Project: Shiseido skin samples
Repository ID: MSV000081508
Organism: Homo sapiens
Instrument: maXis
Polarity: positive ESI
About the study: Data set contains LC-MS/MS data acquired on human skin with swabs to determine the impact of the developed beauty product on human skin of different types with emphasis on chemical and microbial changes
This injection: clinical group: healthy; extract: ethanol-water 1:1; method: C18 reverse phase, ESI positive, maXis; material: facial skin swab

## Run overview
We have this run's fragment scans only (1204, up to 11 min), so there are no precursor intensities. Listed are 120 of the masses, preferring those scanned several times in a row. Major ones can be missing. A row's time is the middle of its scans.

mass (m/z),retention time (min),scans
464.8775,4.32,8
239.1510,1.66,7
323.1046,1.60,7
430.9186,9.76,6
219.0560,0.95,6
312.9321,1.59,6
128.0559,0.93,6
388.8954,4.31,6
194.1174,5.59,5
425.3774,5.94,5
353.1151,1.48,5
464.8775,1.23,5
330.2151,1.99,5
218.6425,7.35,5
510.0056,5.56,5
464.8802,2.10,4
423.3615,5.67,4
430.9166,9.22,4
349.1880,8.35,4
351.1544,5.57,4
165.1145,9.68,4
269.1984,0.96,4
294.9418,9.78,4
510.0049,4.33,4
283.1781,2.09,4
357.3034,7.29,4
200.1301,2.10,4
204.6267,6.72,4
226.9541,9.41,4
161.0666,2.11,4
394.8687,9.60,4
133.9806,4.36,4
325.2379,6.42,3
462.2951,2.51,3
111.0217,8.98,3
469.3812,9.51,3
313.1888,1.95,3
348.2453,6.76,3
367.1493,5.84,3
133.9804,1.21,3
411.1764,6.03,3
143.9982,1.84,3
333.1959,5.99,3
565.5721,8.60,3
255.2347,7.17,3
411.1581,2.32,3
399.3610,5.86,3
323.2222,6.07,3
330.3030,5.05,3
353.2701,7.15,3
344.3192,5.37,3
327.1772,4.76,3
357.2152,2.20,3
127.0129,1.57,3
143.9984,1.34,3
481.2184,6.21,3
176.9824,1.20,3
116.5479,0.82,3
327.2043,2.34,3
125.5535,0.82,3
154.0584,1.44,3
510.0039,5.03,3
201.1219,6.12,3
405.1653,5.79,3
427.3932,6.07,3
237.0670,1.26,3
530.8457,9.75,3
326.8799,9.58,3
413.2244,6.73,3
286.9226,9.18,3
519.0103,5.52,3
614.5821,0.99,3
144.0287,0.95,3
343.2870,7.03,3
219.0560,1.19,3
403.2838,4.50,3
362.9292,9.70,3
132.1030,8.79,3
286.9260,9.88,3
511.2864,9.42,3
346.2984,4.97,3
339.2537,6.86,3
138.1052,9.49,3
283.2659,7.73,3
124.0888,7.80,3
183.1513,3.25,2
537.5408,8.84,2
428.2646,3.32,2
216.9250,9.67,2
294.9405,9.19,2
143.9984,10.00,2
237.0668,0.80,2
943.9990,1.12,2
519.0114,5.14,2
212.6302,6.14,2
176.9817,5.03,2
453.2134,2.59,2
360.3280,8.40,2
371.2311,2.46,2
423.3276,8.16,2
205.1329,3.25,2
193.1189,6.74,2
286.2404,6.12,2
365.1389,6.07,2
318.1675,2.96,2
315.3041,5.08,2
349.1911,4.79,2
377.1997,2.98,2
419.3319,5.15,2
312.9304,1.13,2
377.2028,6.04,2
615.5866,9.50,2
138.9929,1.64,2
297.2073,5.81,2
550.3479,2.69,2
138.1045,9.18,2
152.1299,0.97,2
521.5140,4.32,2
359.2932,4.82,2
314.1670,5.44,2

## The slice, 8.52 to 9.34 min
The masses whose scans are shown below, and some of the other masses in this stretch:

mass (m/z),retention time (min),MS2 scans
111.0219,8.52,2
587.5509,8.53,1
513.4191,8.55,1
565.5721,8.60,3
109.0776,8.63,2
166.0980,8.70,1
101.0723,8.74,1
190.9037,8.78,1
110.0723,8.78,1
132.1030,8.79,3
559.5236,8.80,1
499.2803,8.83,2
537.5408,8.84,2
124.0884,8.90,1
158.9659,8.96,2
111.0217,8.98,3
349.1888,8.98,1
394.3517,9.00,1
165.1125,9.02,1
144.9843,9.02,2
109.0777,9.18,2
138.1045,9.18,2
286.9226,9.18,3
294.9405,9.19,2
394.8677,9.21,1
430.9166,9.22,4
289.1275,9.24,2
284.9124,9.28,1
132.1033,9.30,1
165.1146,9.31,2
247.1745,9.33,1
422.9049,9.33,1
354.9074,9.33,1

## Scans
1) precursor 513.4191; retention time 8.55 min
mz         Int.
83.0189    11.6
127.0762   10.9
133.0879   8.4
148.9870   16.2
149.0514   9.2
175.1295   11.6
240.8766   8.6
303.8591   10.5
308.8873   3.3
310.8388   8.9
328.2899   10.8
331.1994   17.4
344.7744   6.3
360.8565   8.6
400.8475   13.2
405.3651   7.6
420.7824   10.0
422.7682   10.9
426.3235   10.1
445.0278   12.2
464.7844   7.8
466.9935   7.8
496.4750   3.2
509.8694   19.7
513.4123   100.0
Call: Best ion formula, uncertain: C28H58NaO6+. Another ion of the same compound would help confirm this. Much of the strong signal is not assigned to this ion.

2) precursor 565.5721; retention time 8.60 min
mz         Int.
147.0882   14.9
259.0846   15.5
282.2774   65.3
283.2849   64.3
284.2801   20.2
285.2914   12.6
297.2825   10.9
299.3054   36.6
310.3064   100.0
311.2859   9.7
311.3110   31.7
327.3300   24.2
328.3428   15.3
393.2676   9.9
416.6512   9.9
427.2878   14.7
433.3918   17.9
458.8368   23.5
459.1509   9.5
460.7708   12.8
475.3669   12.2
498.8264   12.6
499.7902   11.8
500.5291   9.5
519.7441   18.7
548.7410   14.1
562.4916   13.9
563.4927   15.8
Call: Ion formula C36H73N2O2+; adduct and structure open. A better scan would help confirm this.

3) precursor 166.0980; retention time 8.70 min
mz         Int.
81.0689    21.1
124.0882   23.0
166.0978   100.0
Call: Ion formula C8H12N3O+; adduct and structure open. A better scan would help confirm this.

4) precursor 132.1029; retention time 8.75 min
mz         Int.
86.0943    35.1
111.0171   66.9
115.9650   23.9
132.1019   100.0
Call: Ion formula C6H14NO2+; adduct and structure open. A better scan would help confirm this.

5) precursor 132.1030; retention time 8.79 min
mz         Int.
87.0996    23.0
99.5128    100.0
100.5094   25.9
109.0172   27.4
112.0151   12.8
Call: Best ion formula, uncertain: C6H14NO2+. Much of the strong signal is not assigned to this ion.

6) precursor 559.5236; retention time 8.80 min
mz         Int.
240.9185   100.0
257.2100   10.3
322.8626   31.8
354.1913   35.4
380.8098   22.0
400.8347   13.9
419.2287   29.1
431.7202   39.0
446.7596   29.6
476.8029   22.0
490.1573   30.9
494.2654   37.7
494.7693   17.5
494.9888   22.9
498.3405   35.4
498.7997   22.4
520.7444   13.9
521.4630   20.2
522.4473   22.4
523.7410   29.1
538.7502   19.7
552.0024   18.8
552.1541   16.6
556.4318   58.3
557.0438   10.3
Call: Best ion formula, uncertain: C34H68N2NaO2+. Another ion of the same compound would help confirm this.

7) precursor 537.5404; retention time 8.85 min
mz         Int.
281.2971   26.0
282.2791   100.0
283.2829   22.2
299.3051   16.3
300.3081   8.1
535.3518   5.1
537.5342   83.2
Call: Tentatively N-[2-(hexadecanoylamino)ethyl]hexadecanamide, CCCCCCCCCCCCCCCC(=O)NCCNC(=O)CCCCCCCCCCCCCCC or a related isomer (C34H68N2O2, [M+H]+). A better scan would help confirm this.
Peak assignments:
  281.2971 = C18H37N2+
  282.2791 = C18H36NO+
  299.3051 = C18H39N2O+
  537.5342 = C34H69N2O2+ precursor

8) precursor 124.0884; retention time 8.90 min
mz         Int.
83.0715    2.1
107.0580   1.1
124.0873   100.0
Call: Likely formula C6H9N3 ([M+H]+, ion C6H10N3+). A better scan would help confirm this.
Ranked candidates for C6H9N3 [M+H]+:
  benzene-1,3,5-triamine, Nc1cc(N)cc(N)c1 0.18
  2-amino-4,6-dimethylpyrimidine, Cc1cc(C)nc(N)n1 0.09
  3-hydrazinylidene-4-methylpent-4-enenitrile, C=C(C)C(CC#N)=NN 0.08
  none of these 0.65

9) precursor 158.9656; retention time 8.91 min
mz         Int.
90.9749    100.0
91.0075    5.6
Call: Likely salt cluster ion. A better scan would help confirm this.

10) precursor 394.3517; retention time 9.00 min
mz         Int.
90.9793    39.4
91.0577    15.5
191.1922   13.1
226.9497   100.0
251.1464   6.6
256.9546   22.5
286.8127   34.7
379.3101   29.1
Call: Best ion formula, uncertain: C28H44N+. A better scan would help confirm this.

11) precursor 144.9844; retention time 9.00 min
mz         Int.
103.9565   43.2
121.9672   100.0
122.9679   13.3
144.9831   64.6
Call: Best ion formula, uncertain: C5H2N2NaS+. A better scan would help confirm this. Much of the strong signal is not assigned to this ion.

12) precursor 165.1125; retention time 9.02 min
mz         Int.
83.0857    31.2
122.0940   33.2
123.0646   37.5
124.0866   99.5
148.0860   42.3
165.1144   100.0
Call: Best ion formula, uncertain: C8H13N4+. A better scan would help confirm this.
Peak assignments:
  83.0857 = C6H11+ (loss of C2H2N4)
  124.0866 = C6H10N3+ (loss of C2H3N)
  148.0860 = C8H10N3+ (loss of NH3)
  165.1144 = C8H13N4+ precursor

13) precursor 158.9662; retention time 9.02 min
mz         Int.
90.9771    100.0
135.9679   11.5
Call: Likely salt cluster ion. A better scan would help confirm this.

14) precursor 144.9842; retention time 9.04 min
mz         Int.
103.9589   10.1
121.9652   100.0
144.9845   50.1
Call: Ion formula C5H2N2NaS+; adduct and structure open. A better scan would help confirm this. Much of the strong signal is not assigned to this ion.

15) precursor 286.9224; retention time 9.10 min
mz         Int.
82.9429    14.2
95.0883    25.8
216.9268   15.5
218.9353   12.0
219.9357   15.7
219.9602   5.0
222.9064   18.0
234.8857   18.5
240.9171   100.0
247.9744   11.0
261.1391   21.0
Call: Likely inorganic or metal-containing ion. A better scan would help confirm this.

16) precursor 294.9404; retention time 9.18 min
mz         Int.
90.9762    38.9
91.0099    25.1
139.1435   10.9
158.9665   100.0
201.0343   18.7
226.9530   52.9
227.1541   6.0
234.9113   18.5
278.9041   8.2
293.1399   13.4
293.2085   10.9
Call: Likely salt cluster ion.

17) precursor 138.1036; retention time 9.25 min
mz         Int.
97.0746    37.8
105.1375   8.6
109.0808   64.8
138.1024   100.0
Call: Best ion formula, uncertain: C7H12N3+. A better scan would help confirm this.

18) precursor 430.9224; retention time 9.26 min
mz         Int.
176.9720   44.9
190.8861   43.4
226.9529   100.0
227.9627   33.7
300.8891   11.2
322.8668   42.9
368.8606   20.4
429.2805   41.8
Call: Likely inorganic or metal-containing ion. A better scan would help confirm this.

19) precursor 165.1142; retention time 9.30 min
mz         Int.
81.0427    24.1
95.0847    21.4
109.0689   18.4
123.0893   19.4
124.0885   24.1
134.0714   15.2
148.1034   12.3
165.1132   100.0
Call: Best ion formula, uncertain: C8H13N4+. A better scan would help confirm this.

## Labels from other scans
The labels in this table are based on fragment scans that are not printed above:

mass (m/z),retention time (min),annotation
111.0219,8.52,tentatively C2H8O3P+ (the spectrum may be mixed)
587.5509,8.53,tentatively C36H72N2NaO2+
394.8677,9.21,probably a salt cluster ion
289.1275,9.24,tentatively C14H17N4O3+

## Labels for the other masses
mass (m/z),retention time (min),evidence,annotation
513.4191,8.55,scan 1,tentatively C28H58NaO6+ (the spectrum may be mixed)
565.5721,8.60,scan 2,probably C36H73N2O2+
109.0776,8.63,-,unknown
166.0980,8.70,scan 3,probably C8H12N3O+
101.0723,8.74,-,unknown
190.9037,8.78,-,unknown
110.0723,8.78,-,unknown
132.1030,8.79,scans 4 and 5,probably C6H14NO2+
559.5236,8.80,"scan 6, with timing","probably [M+Na]+ of the molecule that gives 537.5408 (tentatively N-[2-(hexadecanoylamino)ethyl]hexadecanamide or an isomer), usually a lab contaminant"
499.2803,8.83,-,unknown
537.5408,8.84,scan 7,"tentatively N-[2-(hexadecanoylamino)ethyl]hexadecanamide or an isomer, C34H68N2O2 [M+H]+, usually a lab contaminant"
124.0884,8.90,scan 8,probably C6H9N3 [M+H]+
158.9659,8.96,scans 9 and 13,probably a salt cluster ion
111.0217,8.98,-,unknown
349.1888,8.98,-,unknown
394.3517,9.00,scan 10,tentatively C28H44N+
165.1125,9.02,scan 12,tentatively C8H13N4+
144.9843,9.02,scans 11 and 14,tentatively C5H2N2NaS+ (the spectrum may be mixed)
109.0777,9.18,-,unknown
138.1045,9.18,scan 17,tentatively C7H12N3+
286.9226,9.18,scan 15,probably an inorganic or metal-containing ion
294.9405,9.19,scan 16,probably a salt cluster ion
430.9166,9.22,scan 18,probably an inorganic or metal-containing ion
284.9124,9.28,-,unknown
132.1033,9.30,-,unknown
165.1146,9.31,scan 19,tentatively C8H13N4+
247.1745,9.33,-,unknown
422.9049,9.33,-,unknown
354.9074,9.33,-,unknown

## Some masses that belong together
- At 8.84 min, 2 masses probably come from one molecule, tentatively N-[2-(hexadecanoylamino)ethyl]hexadecanamide or an isomer (C34H68N2O2), usually a lab contaminant: 537.5408 [M+H]+ and 559.5236 [M+Na]+.